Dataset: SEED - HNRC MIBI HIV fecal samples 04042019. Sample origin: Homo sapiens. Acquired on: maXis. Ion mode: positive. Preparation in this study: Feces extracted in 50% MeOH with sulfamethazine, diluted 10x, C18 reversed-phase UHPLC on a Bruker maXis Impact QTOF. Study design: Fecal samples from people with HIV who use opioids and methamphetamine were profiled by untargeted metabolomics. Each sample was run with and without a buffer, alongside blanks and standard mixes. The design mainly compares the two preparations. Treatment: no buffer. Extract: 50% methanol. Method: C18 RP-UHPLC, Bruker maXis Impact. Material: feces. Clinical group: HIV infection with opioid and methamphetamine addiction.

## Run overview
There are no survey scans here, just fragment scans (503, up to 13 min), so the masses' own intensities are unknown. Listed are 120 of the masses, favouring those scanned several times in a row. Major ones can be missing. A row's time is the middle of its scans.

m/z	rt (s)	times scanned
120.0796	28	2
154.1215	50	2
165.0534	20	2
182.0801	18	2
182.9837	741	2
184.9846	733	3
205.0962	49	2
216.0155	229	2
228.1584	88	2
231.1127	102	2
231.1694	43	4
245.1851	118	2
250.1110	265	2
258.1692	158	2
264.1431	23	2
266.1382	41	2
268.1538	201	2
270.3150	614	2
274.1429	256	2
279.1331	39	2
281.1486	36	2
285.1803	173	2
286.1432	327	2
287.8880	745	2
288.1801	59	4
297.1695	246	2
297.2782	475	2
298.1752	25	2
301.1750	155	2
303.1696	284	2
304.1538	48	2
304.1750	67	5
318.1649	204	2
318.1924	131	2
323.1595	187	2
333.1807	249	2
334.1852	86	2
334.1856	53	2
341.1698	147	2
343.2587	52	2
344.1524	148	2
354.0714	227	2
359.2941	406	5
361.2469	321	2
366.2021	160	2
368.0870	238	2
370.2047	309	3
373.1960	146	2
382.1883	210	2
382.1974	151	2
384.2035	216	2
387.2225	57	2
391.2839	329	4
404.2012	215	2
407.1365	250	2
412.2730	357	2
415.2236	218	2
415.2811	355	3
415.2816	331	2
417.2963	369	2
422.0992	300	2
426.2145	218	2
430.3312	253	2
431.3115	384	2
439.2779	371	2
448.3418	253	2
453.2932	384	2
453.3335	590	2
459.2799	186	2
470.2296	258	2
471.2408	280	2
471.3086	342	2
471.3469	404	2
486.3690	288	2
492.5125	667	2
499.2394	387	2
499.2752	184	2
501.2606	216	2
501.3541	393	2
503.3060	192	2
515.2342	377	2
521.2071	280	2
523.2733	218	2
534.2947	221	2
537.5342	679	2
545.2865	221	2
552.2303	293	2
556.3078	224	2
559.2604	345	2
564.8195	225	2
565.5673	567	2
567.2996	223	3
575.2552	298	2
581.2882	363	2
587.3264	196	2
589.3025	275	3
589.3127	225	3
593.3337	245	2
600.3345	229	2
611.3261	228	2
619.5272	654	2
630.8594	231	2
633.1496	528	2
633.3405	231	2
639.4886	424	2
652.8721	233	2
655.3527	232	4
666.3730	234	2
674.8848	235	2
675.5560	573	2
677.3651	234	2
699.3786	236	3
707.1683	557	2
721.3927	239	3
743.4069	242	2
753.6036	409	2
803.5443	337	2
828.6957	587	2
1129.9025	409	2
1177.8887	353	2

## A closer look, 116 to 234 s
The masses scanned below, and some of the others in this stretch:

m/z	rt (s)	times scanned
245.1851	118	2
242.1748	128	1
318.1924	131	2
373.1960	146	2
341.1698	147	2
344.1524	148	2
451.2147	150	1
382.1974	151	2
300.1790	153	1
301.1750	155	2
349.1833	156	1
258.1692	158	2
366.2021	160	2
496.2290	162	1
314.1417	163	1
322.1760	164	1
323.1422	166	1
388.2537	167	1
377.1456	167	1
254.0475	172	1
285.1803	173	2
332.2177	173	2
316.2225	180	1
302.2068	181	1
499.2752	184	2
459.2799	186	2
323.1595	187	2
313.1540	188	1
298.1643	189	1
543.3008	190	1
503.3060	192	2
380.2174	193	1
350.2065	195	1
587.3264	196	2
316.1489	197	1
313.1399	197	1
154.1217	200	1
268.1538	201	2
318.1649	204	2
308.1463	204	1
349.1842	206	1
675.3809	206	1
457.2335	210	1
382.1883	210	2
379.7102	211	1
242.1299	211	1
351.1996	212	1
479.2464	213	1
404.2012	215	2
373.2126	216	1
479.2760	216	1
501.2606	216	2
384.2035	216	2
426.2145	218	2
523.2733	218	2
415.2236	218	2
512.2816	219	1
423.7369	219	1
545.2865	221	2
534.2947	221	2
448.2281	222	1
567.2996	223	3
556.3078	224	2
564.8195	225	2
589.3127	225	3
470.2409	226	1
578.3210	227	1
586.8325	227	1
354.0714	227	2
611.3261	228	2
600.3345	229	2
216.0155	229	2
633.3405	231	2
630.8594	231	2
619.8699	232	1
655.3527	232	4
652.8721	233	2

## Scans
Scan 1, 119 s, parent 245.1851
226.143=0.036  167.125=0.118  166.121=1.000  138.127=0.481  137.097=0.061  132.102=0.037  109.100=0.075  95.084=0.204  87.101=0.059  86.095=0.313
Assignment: C12H25N2O3+; most likely C12H24N2O3 as [M+H]+. No structure assigned. Likely class: Carboxylic acids and derivatives.
Peak assignments:
166.121 = C10H16NO+
138.127 = C9H16N+
109.100 = C8H13+
95.084 = C7H11+
86.095 = C5H12N+

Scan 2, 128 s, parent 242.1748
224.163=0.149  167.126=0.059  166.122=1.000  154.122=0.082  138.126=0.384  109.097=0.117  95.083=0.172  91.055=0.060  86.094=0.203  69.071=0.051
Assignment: C13H24NO3+; most likely C13H23NO3 as [M+H]+. No structure assigned. This scan alone may not settle the call.
Peak assignments:
224.163 = C13H22NO2+ (H2O lost)
166.122 = C10H16NO+ (C3H8O2 lost)
138.126 = C9H16N+

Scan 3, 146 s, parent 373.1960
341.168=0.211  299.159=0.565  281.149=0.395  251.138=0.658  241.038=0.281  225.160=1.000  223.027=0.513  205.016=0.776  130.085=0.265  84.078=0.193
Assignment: Precursor loses CH4O to 341.168. By mass alone: 130.085 C6H12NO2+.

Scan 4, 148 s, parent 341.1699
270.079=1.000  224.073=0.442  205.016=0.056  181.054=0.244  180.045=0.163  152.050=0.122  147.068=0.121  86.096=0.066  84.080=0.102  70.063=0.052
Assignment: Composition C16H25N2O6+; not identified further. This scan alone may not settle the call. Much of the strong signal is not assigned to this ion.

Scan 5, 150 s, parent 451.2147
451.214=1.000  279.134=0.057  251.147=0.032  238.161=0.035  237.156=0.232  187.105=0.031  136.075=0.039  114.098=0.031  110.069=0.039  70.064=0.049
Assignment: Ion formula probably C19H32N4NaO7+. Another ion of the same compound would help confirm this.
Peak assignments:
451.214 = precursor
237.156 = C11H22N2NaO2+
187.105 = C8H15N2O3+
136.075 = C8H10NO+
70.064 = C4H8N+

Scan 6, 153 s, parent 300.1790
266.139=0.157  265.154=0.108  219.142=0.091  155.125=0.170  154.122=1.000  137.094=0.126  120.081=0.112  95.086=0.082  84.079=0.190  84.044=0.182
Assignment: By mass alone: 154.122 C9H16NO+, 84.044 C4H6NO+. Formula candidates: C15H26NO5+, score 0.11.

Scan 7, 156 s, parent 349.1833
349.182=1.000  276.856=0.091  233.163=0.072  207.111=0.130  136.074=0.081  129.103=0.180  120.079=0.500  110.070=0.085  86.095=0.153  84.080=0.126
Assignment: By mass alone: 136.074 C8H10NO+, 120.079 C8H10N+, 110.070 C5H8N3+, 86.095 C5H12N+, 84.080 C5H10N+.

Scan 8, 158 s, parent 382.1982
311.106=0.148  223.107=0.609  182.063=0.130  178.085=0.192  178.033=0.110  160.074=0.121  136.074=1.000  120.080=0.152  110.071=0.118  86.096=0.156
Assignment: C18H28N3O6+; most likely C18H27N3O6 as [M+H]+. No structure assigned.
Peak assignments:
178.085 = C10H12NO2+
178.033 = C5H8NO6+
160.074 = C10H10NO+
136.074 = C8H10NO+
120.080 = C8H10N+
110.071 = C5H8N3+
86.096 = C5H12N+
Chance of each structure for C18H27N3O6 [M+H]+:
Ser-Tyr-Leu, CC(C)CC(NC(=O)C(Cc1ccc(O)cc1)NC(=O)C(N)CO)C(=O)O: 8%
Ser-Tyr-Ile, CCC(C)C(NC(=O)C(Cc1ccc(O)cc1)NC(=O)C(N)CO)C(=O)O: 7%
Tyr-Ser-Leu, CC(C)CC(NC(=O)C(CO)NC(=O)C(N)Cc1ccc(O)cc1)C(=O)O: 3%
none of these: 82%

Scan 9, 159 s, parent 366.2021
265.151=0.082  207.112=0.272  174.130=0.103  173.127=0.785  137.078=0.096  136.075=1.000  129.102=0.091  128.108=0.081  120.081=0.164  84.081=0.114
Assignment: C18H28N3O5+; most likely C18H27N3O5 as [M+H]+. No structure assigned.
Peak assignments:
207.112 = C11H15N2O2+
173.127 = C8H17N2O2+
136.075 = C8H10NO+
129.102 = C6H13N2O+
84.081 = C5H10N+
Chance of each structure for C18H27N3O5 [M+H]+:
Ala-Tyr-Leu, CC(C)CC(NC(=O)C(Cc1ccc(O)cc1)NC(=O)C(C)N)C(=O)O: 5%
Ala-Tyr-Ile, CCC(C)C(NC(=O)C(Cc1ccc(O)cc1)NC(=O)C(C)N)C(=O)O: 4%
Tyr-Ala-Leu, CC(C)CC(NC(=O)C(C)NC(=O)C(N)Cc1ccc(O)cc1)C(=O)O: 4%
none of these: 87%

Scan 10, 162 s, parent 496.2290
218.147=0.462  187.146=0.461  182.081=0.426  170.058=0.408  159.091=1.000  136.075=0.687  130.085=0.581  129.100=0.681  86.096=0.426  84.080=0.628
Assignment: By mass alone: 159.091 C10H11N2+, 136.075 C8H10NO+, 86.096 C5H12N+, 84.080 C5H10N+.

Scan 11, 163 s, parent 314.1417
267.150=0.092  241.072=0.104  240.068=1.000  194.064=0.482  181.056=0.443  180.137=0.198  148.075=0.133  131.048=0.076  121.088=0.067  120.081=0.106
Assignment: C15H24NO4S+; most likely C15H23NO4S as [M+H]+. No structure assigned.
Peak assignments:
240.068 = C11H14NO3S+ (C4H10O lost)
180.137 = C11H18NO+
148.075 = C9H10NO+
131.048 = C9H7O+
120.081 = C8H10N+

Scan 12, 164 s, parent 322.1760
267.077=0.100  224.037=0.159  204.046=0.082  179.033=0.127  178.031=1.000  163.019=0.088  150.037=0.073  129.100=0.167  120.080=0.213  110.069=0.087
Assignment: Composition C16H24N3O4+; not identified further. This scan alone may not settle the call. Much of the strong signal is not assigned to this ion.

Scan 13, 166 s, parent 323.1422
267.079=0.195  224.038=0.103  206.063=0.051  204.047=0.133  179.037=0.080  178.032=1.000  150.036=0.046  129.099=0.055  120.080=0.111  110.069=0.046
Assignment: C16H23N2O3S+; most likely C16H22N2O3S as [M+H]+. No structure assigned.
Peak assignments:
267.079 = C12H15N2O3S+ (C4H8 lost)
204.047 = C11H10NOS+
178.032 = C9H8NOS+
150.036 = C8H8NS+
120.080 = C8H10N+

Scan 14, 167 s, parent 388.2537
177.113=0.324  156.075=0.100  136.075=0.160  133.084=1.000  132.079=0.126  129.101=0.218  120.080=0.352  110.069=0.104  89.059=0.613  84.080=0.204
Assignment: Ion formula probably C16H38NO9+.
Peak assignments:
177.113 = C11H15NO+•
133.084 = C6H13O3+
89.059 = C4H9O2+

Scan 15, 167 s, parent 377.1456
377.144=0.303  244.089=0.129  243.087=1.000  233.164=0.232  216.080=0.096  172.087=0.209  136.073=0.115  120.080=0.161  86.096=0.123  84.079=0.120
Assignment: [M+H]+ of C17H20N4O6; best candidate, uncertain: Riboflavin, Cc1cc2nc3c(=O)[nH]c(=O)nc-3n(CC(O)C(O)C(O)CO)c2cc1C. Likely class: Pteridines and derivatives.
Peak assignments:
377.144 = precursor
243.087 = C14H13NO3+•
233.164 = C14H21N2O+
172.087 = C12H12O+•
136.073 = C6H8N4+•
120.080 = C8H10N+
86.096 = C5H12N+
84.079 = C5H10N+
Chance of each structure for C17H20N4O6 [M+H]+:
Riboflavin, Cc1cc2nc3c(=O)[nH]c(=O)nc-3n(CC(O)C(O)C(O)CO)c2cc1C: 69%
Cc1cccc2c1nc1c(=O)n(C)c(=O)nc-1n2CC(O)C(O)C(O)CO: 8%
Cc1cc2nc3[nH]c(=O)n(CC(O)C(O)C(O)CO)c(=O)c3nc2cc1C: 6%
Cc1cc2nc(-c3nnco3)c(=O)n(CC(O)C(O)C(O)CO)c2cc1C: 6%
none of these: 11%

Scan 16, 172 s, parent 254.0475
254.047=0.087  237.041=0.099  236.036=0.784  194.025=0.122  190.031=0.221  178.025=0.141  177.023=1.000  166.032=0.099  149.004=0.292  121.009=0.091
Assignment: Precursor loses H2O to 236.036, C2H4O2 to 194.025, CH2O2 + H2O to 190.031. Formula candidates: C11H12NO4S+, score 0.70. If right, neutral C11H11NO4S, [M+H]+. If C11H12NO4S+: peaks explained: 236.036 C11H10NO3S+, 194.025 C9H8NO2S+, 190.031 C10H8NOS+, 166.032 C8H8NOS+, 149.004 C8H5OS+, 121.009 C7H5S+.

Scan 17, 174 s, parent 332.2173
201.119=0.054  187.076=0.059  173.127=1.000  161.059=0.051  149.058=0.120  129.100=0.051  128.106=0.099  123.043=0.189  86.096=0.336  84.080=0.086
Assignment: Tentatively Ser-Ile-Ile, CCC(C)C(NC(=O)C(NC(=O)C(N)CO)C(C)CC)C(=O)O or a related isomer (C15H29N3O5, [M+H]+). Likely class: Carboxylic acids and derivatives.
Peak assignments:
173.127 = C8H17N2O2+
161.059 = C10H9O2+
149.058 = C9H9O2+
128.106 = C7H14NO+
123.043 = C7H7O2+
86.096 = C5H12N+
84.080 = C5H10N+
Chance of each structure for C15H29N3O5 [M+H]+:
Ser-Ile-Ile, CCC(C)C(NC(=O)C(NC(=O)C(N)CO)C(C)CC)C(=O)O: 8%
Ser-Leu-Leu, CC(C)CC(NC(=O)C(CC(C)C)NC(=O)C(N)CO)C(=O)O: 4%
Ser-Ile-Leu, CCC(C)C(NC(=O)C(N)CO)C(=O)NC(CC(C)C)C(=O)O: 3%
none of these: 85%

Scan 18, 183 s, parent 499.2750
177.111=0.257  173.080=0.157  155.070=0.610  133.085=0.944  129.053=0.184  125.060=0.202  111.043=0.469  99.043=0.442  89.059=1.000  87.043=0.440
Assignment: C22H43O12+; most likely C22H42O12 as [M+H]+. No structure assigned.
Peak assignments:
177.111 = C8H17O4+
173.080 = C8H13O4+
155.070 = C8H11O3+
133.085 = C6H13O3+
129.053 = C6H9O3+
125.060 = C7H9O2+
111.043 = C6H7O2+
99.043 = C5H7O2+
89.059 = C4H9O2+
87.043 = C4H7O2+
Chance of each structure for C22H42O12 [M+H]+:
OCCOCCOCCOCCOC1COC2C(OCCOCCOCCOCCO)COC12: 43%
O=C(CCCCC(=O)OCCOCCOCCOCCO)OCCOCCOCCOCCO: 11%
none of these: 46%

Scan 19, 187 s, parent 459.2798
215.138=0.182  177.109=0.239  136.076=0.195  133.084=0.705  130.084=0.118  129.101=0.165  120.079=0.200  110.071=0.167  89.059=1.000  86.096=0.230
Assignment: By mass alone: 129.101 C6H13N2O+, 89.059 C4H9O2+, 86.096 C5H12N+.

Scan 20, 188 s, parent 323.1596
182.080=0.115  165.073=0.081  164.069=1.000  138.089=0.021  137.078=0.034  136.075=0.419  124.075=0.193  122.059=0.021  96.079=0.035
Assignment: Ion formula probably C16H23N2O5+.
Peak assignments:
182.080 = C9H12NO3+
164.069 = C9H10NO2+
136.075 = C8H10NO+
124.075 = C7H10NO+

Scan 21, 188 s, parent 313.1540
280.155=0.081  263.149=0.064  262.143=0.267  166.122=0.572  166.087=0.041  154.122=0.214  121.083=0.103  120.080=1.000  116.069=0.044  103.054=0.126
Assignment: Tentatively Phe-Phe, NC(Cc1ccccc1)C(=O)NC(Cc1ccccc1)C(=O)O or a related isomer (C18H20N2O3, [M+H]+). Likely class: Carboxylic acids and derivatives.
Peak assignments:
166.122 = C10H16NO+
154.122 = C9H16NO+
120.080 = C8H10N+
116.069 = C5H10NO2+
103.054 = C8H7+

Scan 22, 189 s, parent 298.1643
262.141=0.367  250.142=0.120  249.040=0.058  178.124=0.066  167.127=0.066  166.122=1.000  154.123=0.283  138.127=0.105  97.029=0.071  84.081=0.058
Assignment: Composition C15H24NO5+; not identified further. This scan alone may not settle the call.
Peak assignments:
262.141 = C15H20NO3+ (2 H2O lost)
250.142 = C14H20NO3+ (CH4O2 lost)
166.122 = C10H16NO+
138.127 = C9H16N+
84.081 = C5H10N+

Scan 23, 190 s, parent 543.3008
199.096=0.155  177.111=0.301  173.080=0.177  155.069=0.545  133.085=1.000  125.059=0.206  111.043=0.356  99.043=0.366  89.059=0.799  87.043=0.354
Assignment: C24H47O13+; most likely C24H46O13 as [M+H]+. No structure assigned.
Peak assignments:
199.096 = C10H15O4+
177.111 = C8H17O4+
173.080 = C8H13O4+
155.069 = C8H11O3+
133.085 = C6H13O3+
125.059 = C7H9O2+
111.043 = C6H7O2+
99.043 = C5H7O2+
89.059 = C4H9O2+
87.043 = C4H7O2+
Chance of each structure for C24H46O13 [M+H]+:
OCCOCCOCCOCCOCCOC1COC2C(OCCOCCOCCOCCO)COC12 (in silico): 9%
O=C(O)CCCCC(=O)OCCOCCOCCOCCOCCOCCOCCOCCOCCO: 4%
none of these: 87%

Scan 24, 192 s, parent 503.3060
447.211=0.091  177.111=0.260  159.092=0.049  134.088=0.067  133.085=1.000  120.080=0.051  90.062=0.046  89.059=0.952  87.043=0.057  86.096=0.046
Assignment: Likely undecaethylene glycol, OCCOCCOCCOCCOCCOCCOCCOCCOCCOCCOCCO (C22H46O12, [M+H]+). Likely class: Organooxygen compounds. This scan alone may not settle the call.
Peak assignments:
177.111 = C8H17O4+ (piece *CCOCCOCCOCCO)
133.085 = C6H13O3+ (piece *CCOCCOCCO)
89.059 = C4H9O2+ (piece *CCOCCO)
87.043 = C4H7O2+
Chance of each structure for C22H46O12 [M+H]+:
undecaethylene glycol, OCCOCCOCCOCCOCCOCCOCCOCCOCCOCCOCCO: 79%
none of these: 21%

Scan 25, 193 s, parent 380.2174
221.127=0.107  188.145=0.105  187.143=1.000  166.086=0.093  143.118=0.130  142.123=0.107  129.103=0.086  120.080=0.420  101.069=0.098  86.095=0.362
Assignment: Tentatively Thr-Ile-Phe, CCC(C)C(NC(=O)C(N)C(C)O)C(=O)NC(Cc1ccccc1)C(=O)O or a related isomer (C19H29N3O5, [M+H]+). Likely class: Polypeptides. This scan alone may not settle the call.
Peak assignments:
221.127 = C12H17N2O2+
187.143 = C9H19N2O2+
120.080 = C8H10N+
101.069 = C4H9N2O+
86.095 = C5H12N+
Chance of each structure for C19H29N3O5 [M+H]+:
Thr-Ile-Phe, CCC(C)C(NC(=O)C(N)C(C)O)C(=O)NC(Cc1ccccc1)C(=O)O: 39%
Thr-Leu-Phe, CC(C)CC(NC(=O)C(N)C(C)O)C(=O)NC(Cc1ccccc1)C(=O)O: 6%
none of these: 55%

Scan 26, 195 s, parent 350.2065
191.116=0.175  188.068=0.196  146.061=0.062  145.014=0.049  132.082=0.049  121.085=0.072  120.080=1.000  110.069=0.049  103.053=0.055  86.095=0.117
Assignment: Tentatively Ala-Phe-Leu, CC(C)CC(NC(=O)C(Cc1ccccc1)NC(=O)C(C)N)C(=O)O or a related isomer (C18H27N3O4, [M+H]+).
Peak assignments:
191.116 = C11H15N2O+
188.068 = C11H10NO2+
120.080 = C8H10N+
103.053 = C8H7+
86.095 = C5H12N+

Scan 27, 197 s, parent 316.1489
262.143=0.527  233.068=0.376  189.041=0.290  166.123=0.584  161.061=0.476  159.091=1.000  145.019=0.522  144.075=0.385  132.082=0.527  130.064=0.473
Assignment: By mass alone: 130.064 C9H8N+.

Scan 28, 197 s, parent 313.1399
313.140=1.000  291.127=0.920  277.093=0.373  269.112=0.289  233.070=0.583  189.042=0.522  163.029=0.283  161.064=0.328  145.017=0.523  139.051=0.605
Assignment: Unassigned.

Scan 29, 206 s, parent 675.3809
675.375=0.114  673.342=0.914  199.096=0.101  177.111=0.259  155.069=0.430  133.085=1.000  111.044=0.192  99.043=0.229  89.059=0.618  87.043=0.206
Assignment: By mass alone: 155.069 C8H11O3+, 133.085 C6H13O3+, 111.044 C6H7O2+, 99.043 C5H7O2+, 89.059 C4H9O2+, 87.043 C4H7O2+.

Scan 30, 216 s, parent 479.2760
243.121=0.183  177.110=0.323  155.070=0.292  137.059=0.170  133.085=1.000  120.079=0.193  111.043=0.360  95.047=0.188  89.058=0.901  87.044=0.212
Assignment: By mass alone: 137.059 C8H9O2+, 133.085 C6H13O3+, 87.044 C4H7O2+.

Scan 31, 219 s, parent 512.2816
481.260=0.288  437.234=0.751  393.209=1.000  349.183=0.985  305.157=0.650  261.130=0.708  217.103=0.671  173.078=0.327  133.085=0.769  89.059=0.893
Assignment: By mass alone: 133.085 C6H13O3+, 89.059 C4H9O2+.

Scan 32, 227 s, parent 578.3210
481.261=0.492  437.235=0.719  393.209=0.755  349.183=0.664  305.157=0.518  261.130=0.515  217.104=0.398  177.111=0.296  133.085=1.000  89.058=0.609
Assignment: By mass alone: 133.085 C6H13O3+, 89.058 C4H9O2+.

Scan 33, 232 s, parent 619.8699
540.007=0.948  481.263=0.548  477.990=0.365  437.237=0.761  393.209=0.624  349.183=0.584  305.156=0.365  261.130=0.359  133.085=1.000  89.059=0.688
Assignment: By mass alone: 133.085 C6H13O3+, 89.059 C4H9O2+.

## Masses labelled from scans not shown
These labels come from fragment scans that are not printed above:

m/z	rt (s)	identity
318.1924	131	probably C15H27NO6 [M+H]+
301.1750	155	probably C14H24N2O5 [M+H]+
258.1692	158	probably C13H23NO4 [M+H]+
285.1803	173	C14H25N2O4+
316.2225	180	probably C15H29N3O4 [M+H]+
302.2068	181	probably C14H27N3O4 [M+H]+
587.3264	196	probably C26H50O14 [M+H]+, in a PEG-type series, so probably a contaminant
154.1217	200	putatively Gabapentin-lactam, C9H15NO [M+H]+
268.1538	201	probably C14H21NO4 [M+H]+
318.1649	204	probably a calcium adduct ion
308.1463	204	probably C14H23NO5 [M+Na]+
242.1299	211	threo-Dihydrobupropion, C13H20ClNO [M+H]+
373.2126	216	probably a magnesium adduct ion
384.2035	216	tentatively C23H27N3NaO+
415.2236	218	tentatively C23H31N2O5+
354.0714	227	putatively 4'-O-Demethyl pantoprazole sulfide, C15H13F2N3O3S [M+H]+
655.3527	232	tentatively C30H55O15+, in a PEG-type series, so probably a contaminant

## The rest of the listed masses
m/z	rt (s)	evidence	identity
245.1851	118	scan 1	probably C12H24N2O3 [M+H]+
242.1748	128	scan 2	probably C13H23NO3 [M+H]+
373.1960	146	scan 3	unlabelled
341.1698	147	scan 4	probably C16H25N2O6+ (the spectrum may be mixed)
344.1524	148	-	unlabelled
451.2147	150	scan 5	tentatively C19H32N4NaO7+
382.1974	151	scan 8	probably C18H27N3O6 [M+H]+
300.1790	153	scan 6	unlabelled
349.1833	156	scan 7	unlabelled
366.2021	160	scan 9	probably C18H27N3O5 [M+H]+
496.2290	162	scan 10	unlabelled
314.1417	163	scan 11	probably C15H23NO4S [M+H]+
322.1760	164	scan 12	probably C16H24N3O4+ (the spectrum may be mixed)
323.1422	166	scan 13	probably C16H22N2O3S [M+H]+
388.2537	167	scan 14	tentatively C16H38NO9+
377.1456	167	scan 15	tentatively Riboflavin, C17H20N4O6 [M+H]+
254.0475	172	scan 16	unlabelled
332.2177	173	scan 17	tentatively Ser-Ile-Ile or an isomer, C15H29N3O5 [M+H]+
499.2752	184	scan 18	probably C22H42O12 [M+H]+, in a PEG-type series, so probably a contaminant
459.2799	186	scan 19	unlabelled
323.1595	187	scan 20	tentatively C16H23N2O5+
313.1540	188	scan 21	tentatively Phe-Phe or an isomer, C18H20N2O3 [M+H]+
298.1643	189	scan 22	probably C15H24NO5+
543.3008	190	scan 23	probably C24H46O13 [M+H]+, in a PEG-type series, so probably a contaminant
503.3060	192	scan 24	likely undecaethylene glycol, C22H46O12 [M+H]+, usually a lab contaminant
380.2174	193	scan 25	tentatively Thr-Ile-Phe or an isomer, C19H29N3O5 [M+H]+
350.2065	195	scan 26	tentatively Ala-Phe-Leu or an isomer, C18H27N3O4 [M+H]+
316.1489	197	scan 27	unlabelled
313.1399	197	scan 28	unlabelled
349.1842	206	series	likely an ethoxylated polymer, in a series 44.026 Da apart in neutral mass
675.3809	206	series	likely an ethoxylated polymer, in a series 44.026 Da apart in neutral mass
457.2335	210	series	likely an ethoxylated polymer, in a series 44.026 Da apart in neutral mass
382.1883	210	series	likely an ethoxylated polymer, in a series 44.026 Da apart in neutral mass
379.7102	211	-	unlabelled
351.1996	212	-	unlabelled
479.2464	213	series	likely an ethoxylated polymer, in a series 44.026 Da apart in neutral mass
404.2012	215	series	likely an ethoxylated polymer, in a series 44.026 Da apart in neutral mass
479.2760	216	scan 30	unlabelled
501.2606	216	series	likely an ethoxylated polymer, in a series 44.026 Da apart in neutral mass
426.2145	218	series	likely an ethoxylated polymer, in a series 44.026 Da apart in neutral mass
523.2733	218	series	likely an ethoxylated polymer, in a series 44.026 Da apart in neutral mass
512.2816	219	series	likely an ethoxylated polymer, in a series 44.026 Da apart in neutral mass
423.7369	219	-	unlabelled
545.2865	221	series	likely an ethoxylated polymer, in a series 44.026 Da apart in neutral mass
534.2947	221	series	likely an ethoxylated polymer, in a series 44.026 Da apart in neutral mass
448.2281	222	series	likely an ethoxylated polymer, in a series 44.026 Da apart in neutral mass
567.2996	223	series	likely an ethoxylated polymer, in a series 44.026 Da apart in neutral mass
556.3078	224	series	likely an ethoxylated polymer, in a series 44.026 Da apart in neutral mass
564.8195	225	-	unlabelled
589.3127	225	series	likely an ethoxylated polymer, in a series 44.026 Da apart in neutral mass
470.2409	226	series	likely an ethoxylated polymer, in a series 44.026 Da apart in neutral mass
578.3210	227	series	likely an ethoxylated polymer, in a series 44.026 Da apart in neutral mass
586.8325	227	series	likely an ethoxylated polymer, in a series 44.026 Da apart in neutral mass
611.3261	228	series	likely an ethoxylated polymer, in a series 44.026 Da apart in neutral mass
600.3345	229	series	likely an ethoxylated polymer, in a series 44.026 Da apart in neutral mass
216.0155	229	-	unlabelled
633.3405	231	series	likely an ethoxylated polymer, in a series 44.026 Da apart in neutral mass
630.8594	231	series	likely an ethoxylated polymer, in a series 44.026 Da apart in neutral mass
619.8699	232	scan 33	unlabelled
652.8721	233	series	likely an ethoxylated polymer, in a series 44.026 Da apart in neutral mass